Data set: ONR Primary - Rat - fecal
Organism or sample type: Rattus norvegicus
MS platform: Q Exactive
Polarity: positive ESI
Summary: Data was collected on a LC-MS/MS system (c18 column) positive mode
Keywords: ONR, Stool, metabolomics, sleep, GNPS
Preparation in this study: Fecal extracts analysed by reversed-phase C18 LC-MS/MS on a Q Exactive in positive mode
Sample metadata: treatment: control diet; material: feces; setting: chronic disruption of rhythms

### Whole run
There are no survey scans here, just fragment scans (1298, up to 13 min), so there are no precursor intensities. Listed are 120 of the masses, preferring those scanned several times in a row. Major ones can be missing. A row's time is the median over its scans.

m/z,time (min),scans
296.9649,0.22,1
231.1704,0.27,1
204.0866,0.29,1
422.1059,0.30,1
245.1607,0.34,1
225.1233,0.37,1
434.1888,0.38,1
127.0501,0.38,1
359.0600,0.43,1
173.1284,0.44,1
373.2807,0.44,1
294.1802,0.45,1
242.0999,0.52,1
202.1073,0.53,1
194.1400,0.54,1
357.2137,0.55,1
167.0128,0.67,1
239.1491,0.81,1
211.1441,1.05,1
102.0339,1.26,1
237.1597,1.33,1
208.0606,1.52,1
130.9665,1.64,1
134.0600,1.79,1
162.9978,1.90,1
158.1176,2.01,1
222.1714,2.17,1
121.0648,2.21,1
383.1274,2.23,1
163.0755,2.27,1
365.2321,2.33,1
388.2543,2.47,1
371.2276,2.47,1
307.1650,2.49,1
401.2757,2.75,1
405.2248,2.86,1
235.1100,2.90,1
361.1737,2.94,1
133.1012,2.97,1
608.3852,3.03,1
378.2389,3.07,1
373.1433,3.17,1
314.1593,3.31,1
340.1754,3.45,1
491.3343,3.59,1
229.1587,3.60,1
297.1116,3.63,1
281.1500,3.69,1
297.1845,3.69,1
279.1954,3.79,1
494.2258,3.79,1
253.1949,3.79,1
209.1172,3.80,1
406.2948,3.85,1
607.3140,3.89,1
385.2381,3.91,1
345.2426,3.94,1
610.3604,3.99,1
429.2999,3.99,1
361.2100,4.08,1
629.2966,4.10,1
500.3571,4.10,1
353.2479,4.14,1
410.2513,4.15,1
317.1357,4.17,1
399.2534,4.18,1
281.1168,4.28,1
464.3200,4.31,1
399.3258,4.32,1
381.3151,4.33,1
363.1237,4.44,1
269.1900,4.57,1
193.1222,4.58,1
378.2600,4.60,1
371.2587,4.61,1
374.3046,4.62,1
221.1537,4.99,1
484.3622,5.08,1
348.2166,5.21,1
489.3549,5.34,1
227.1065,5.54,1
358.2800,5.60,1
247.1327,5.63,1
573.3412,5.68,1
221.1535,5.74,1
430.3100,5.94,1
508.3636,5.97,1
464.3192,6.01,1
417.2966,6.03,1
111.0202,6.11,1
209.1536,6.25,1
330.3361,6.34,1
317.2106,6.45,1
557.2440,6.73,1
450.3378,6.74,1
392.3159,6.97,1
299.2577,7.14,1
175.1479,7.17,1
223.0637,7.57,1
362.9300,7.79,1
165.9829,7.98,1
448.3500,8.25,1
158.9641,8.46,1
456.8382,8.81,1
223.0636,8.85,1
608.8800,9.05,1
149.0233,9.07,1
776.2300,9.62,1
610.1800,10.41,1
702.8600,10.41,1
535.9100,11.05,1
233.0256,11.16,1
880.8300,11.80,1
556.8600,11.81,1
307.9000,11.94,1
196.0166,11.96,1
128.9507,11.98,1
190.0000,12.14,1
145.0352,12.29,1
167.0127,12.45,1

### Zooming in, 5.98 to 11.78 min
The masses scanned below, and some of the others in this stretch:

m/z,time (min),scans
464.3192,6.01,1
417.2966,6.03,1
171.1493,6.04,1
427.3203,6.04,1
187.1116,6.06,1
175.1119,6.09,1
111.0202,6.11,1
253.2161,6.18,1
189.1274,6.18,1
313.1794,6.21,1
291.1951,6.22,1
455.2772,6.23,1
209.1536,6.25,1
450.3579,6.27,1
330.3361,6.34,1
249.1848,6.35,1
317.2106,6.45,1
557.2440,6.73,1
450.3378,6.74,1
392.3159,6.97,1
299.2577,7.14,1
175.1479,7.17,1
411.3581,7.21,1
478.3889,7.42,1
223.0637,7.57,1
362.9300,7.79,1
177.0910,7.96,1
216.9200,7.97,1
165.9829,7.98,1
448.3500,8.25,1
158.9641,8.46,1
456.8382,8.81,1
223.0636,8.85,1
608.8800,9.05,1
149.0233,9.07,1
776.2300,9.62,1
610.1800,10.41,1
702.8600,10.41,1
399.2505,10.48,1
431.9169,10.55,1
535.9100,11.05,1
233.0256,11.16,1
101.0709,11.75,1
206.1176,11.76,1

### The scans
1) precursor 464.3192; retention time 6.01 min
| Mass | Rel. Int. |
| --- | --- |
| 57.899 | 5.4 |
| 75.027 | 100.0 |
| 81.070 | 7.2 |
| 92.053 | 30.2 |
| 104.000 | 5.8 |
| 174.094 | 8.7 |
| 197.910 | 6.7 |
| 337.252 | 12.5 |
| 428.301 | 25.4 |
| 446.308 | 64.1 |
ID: Composition C27H46NO3S+; not identified further. Class: Steroids and steroid derivatives.
Peak assignments:
446.308 = C27H44NO2S+ loss of H2O
337.252 = C24H33O+
92.053 = C3H10NS+
81.070 = C6H9+
75.027 = C3H7S+
Candidates, with the chance of each:
CSCCNC(=O)CCC(C)C1CCC2C3C(O)C(O)C4CC(O)CCC4(C)C3CCC12C as [M+H-H2O]+ 0.07
CSCCNC(=O)CCC(C)C1CCC2C3C(O)CC4CC(=O)CCC4(C)C3CCC12C as [M+H]+ (in silico) 0.06
CSCCNC(=O)CCC(C)C1CCC2C3CCC4CC(=O)CCC4(C)C3CC(O)C12C as [M+H]+ (in silico) 0.04
something else 0.83

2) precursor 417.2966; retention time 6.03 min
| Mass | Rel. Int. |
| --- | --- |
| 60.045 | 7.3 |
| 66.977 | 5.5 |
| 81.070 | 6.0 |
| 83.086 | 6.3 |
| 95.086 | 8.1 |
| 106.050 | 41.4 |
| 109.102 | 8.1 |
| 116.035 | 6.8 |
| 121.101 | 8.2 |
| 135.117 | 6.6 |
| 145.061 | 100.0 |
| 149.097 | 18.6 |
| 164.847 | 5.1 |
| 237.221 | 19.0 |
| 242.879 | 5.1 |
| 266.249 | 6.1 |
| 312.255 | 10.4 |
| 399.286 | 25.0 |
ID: C21H41N2O6+; most likely C21H40N2O6 as [M+H]+. No structure assigned. Class: Carboxylic acids and derivatives.
Peak assignments:
399.286 = C21H39N2O5+ loss of H2O
266.249 = C17H32NO+
237.221 = C16H29O+
149.097 = C10H13O+
145.061 = C5H9N2O3+
135.117 = C10H15+
121.101 = C9H13+
116.035 = C4H6NO3+
109.102 = C8H13+
106.050 = C3H8NO3+
95.086 = C7H11+
83.086 = C6H11+
81.070 = C6H9+
60.045 = C2H6NO+
Candidates for C21H40N2O6 [M+H]+, with the chance of each:
CCCCCCCCCCCCCC(O)CC(=O)NCC(=O)NC(CO)C(=O)O (in silico) 0.15
CC(C)CCCCCCCCCCC(O)CC(=O)NCC(=O)NC(CO)C(=O)O (in silico) 0.06
something else 0.79

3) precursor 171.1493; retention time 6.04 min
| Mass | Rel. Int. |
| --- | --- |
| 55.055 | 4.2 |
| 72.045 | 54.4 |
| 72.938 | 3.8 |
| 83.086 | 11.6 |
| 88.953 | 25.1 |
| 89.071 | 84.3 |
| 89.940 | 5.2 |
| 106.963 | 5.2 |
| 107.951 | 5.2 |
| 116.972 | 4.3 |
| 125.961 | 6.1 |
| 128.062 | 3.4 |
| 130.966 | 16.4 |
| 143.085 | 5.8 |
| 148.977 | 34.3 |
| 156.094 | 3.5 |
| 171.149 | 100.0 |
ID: Composition C9H19N2O+; not identified further.
Peak assignments:
171.149 = precursor
89.071 = C3H9N2O+ loss of C6H10
83.086 = C6H11+ loss of C3H8N2O
72.045 = C3H6NO+ loss of C6H13N
55.055 = C4H7+
Candidates for C9H18N2O [M+H]+, with the chance of each:
3-Cyclohexyl-1,1-dimethylurea, CN(C)C(=O)NC1CCCCC1 0.37
something else 0.63

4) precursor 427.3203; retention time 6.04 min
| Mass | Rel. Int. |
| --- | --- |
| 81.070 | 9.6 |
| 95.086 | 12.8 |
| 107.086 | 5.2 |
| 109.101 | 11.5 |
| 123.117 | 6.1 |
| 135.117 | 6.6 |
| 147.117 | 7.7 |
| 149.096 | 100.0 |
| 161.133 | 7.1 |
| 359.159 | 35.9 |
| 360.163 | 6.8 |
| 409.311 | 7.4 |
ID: Composition C28H43O3+; not identified further.
Peak assignments:
409.311 = C28H41O2+ loss of H2O
161.133 = C12H17+
149.096 = C10H13O+
147.117 = C11H15+
135.117 = C10H15+
123.117 = C9H15+
109.101 = C8H13+
107.086 = C8H11+
95.086 = C7H11+
81.070 = C6H9+

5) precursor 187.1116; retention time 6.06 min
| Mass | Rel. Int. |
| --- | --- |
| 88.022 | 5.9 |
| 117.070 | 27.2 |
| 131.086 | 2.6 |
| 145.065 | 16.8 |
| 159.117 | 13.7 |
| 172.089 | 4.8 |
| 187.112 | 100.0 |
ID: Composition C13H15O+; not identified further.
Peak assignments:
187.112 = precursor
172.089 = C12H12O+•
159.117 = C12H15+ loss of CO
145.065 = C10H9O+ loss of C3H6
131.086 = C10H11+ loss of C3H4O
117.070 = C9H9+ loss of C4H6O

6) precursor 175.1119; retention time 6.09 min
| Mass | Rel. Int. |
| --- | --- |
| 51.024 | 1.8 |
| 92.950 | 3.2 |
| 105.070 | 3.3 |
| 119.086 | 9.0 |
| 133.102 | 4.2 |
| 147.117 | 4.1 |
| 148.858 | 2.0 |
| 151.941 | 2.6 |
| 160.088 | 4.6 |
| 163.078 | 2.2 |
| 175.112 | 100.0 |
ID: Composition C12H15O+; not identified further.
Peak assignments:
175.112 = precursor
160.088 = C11H12O+•
147.117 = C11H15+ loss of CO
133.102 = C10H13+ loss of C2H2O
119.086 = C9H11+ loss of C3H4O
105.070 = C8H9+ loss of C4H6O
51.024 = C4H3+

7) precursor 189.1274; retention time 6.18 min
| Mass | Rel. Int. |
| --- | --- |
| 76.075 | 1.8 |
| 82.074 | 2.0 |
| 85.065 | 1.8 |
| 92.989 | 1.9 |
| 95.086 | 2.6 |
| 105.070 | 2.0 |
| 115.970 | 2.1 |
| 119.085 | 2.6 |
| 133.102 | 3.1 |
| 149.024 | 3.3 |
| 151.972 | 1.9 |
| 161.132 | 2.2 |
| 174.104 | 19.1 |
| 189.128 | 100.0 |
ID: Composition C13H17O+; not identified further.
Peak assignments:
189.128 = precursor
174.104 = C12H14O+•
161.132 = C12H17+ loss of CO
133.102 = C10H13+ loss of C3H4O
119.085 = C9H11+ loss of C4H6O
105.070 = C8H9+ loss of C5H8O
95.086 = C7H11+ loss of C6H6O
85.065 = C5H9O+
Candidates for C13H16O [M+H]+, with the chance of each:
3,4,5,6,7-pentamethyl-1-benzofuran, Cc1c(C)c(C)c2c(C)coc2c1C 0.10
something else 0.90

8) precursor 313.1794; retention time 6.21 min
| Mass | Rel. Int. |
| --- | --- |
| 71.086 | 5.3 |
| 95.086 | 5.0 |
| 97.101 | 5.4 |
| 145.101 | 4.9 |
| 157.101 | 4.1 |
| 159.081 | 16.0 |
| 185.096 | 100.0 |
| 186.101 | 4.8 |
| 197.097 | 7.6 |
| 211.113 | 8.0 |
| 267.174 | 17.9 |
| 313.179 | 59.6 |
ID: Composition C20H25O3+; not identified further. Class: Prenol lipids.
Peak assignments:
313.179 = precursor
267.174 = C19H23O+ loss of CH2O2
211.113 = C15H15O+
197.097 = C14H13O+
185.096 = C13H13O+
159.081 = C11H11O+
157.101 = C12H13+
145.101 = C11H13+
97.101 = C7H13+
95.086 = C7H11+
71.086 = C5H11+

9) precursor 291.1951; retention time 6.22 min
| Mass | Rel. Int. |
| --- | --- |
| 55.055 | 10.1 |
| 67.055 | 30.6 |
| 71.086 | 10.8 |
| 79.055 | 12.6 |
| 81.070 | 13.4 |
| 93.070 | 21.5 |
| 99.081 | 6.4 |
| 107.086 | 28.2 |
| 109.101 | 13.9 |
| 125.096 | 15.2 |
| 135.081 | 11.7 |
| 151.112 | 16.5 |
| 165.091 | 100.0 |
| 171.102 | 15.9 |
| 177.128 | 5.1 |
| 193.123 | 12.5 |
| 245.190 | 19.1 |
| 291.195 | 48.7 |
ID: Composition C18H27O3+; not identified further.
Peak assignments:
291.195 = precursor
245.190 = C17H25O+ loss of CH2O2
193.123 = C12H17O2+ loss of C6H10O
177.128 = C12H17O+
171.102 = C9H15O3+
165.091 = C10H13O2+
151.112 = C10H15O+
135.081 = C9H11O+
125.096 = C8H13O+
109.101 = C8H13+
107.086 = C8H11+
99.081 = C6H11O+
93.070 = C7H9+
81.070 = C6H9+
79.055 = C6H7+
71.086 = C5H11+
67.055 = C5H7+
55.055 = C4H7+

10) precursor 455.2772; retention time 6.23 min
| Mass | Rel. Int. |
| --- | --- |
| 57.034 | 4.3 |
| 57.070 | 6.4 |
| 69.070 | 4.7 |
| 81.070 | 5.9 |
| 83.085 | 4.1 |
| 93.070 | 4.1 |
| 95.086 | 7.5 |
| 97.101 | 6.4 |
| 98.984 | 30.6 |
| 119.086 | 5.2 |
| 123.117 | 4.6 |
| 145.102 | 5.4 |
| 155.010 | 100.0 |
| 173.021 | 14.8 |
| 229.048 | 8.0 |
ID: C21H44O8P+; most likely C21H43O8P as [M+H]+. No structure assigned. Class: Glycerophospholipids.
Peak assignments:
229.048 = C6H14O7P+
173.021 = C3H10O6P+
155.010 = C3H8O5P+
145.102 = C11H13+
123.117 = C9H15+
119.086 = C9H11+
98.984 = H4O4P+
97.101 = C7H13+
95.086 = C7H11+
93.070 = C7H9+
83.085 = C6H11+
81.070 = C6H9+
69.070 = C5H9+
57.070 = C4H9+
57.034 = C3H5O+

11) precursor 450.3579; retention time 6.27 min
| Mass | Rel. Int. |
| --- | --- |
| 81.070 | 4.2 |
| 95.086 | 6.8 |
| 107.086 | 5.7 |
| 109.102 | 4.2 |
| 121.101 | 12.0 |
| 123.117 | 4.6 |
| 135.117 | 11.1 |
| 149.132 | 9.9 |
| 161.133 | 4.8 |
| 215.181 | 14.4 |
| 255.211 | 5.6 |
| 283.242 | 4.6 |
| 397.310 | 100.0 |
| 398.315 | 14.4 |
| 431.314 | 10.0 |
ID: C27H48NO4+; most likely C27H44O4 as [M+NH4]+. No structure assigned. Class: Steroids and steroid derivatives.
Peak assignments:
397.310 = C27H41O2+ loss of 2 H2O + NH3
215.181 = C16H23+
161.133 = C12H17+
149.132 = C11H17+
135.117 = C10H15+
123.117 = C9H15+
121.101 = C9H13+
109.102 = C8H13+
107.086 = C8H11+
95.086 = C7H11+
81.070 = C6H9+

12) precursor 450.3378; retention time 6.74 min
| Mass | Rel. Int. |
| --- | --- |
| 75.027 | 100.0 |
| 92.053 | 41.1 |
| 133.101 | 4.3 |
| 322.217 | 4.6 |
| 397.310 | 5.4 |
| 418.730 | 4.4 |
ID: Ion formula probably C27H48NO2S+. This scan alone may not settle the call.
Peak assignments:
133.101 = C10H13+
92.053 = C3H10NS+
75.027 = C3H7S+
Candidates for C27H47NO2S [M+H]+, with the chance of each:
CSCCNC(=O)CCC(C)C1CCC2C3CCC4CC(O)CCC4(C)C3CCC12C (in silico) 0.13
something else 0.87

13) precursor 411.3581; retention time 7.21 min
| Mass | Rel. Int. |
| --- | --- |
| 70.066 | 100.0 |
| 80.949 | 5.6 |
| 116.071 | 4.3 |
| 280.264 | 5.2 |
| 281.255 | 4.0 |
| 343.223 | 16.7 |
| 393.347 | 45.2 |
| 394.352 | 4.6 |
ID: Ion formula probably C24H47N2O3+.
Peak assignments:
393.347 = C24H45N2O2+ loss of H2O
280.264 = C18H34NO+
116.071 = C5H10NO2+
70.066 = C4H8N+

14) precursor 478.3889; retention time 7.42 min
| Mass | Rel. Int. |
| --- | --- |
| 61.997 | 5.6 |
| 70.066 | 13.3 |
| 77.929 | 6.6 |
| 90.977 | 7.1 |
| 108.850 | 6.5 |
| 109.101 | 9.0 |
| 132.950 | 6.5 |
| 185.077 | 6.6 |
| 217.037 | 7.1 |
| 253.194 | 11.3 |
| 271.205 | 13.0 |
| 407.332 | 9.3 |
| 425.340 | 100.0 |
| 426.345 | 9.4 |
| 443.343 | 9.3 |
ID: Composition C29H52NO4+; not identified further.

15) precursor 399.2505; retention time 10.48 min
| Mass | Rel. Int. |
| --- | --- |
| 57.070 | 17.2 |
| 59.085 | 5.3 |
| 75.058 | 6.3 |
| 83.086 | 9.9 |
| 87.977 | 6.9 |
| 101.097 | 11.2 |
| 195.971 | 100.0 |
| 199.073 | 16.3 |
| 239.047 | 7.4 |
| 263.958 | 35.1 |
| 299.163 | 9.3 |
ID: Composition C18H40O7P+; not identified further. Some main peaks are unassigned, so the spectrum may be mixed.

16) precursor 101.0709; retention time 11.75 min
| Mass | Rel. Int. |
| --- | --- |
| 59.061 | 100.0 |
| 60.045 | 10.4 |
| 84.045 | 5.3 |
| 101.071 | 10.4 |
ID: C4H9N2O+; most likely C4H8N2O as [M+H]+. No structure assigned. Class: Carboxylic acids and derivatives.
Peak assignments:
101.071 = precursor
84.045 = C4H6NO+ loss of NH3
60.045 = C2H6NO+ loss of C2H3N
59.061 = C2H7N2+ loss of C2H2O
Candidates for C4H8N2O [M+H]+, with the chance of each:
N-(1-aminoethylidene)acetamide, CC(=O)N=C(C)N 0.20
N-(methyliminomethyl)acetamide, CN=CNC(C)=O 0.05
something else 0.75

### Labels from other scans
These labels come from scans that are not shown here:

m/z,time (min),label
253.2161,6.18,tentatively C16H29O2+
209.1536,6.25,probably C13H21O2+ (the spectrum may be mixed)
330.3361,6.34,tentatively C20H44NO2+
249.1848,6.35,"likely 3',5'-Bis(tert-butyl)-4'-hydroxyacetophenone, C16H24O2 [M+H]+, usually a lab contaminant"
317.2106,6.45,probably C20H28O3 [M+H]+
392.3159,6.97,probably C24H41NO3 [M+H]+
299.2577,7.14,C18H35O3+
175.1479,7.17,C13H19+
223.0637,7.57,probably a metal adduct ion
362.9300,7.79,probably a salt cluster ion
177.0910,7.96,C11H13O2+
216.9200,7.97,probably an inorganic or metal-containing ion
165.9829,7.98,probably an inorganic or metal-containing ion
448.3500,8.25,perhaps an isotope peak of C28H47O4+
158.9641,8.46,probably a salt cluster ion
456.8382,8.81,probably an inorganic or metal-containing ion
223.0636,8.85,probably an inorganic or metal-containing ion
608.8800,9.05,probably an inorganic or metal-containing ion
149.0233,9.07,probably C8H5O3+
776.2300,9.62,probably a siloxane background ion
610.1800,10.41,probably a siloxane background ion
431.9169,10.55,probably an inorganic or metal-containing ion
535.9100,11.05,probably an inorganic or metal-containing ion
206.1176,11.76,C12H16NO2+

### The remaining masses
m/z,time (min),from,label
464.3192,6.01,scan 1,C27H46NO3S+
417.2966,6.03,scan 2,probably C21H40N2O6 [M+H]+
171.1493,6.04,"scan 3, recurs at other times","C9H19N2O+ (perhaps background, or a peak's tail)"
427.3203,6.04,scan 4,C28H43O3+
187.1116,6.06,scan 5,C13H15O+
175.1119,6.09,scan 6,C12H15O+
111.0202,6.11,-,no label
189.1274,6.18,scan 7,C13H17O+
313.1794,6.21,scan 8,C20H25O3+
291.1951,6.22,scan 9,C18H27O3+
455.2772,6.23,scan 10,probably C21H43O8P [M+H]+
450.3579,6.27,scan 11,probably C27H44O4 [M+NH4]+
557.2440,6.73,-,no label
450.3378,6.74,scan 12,tentatively C27H48NO2S+
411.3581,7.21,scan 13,tentatively C24H47N2O3+
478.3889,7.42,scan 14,probably C29H52NO4+
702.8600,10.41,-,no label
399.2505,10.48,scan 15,probably C18H40O7P+ (the spectrum may be mixed)
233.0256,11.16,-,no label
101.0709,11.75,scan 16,probably C4H8N2O [M+H]+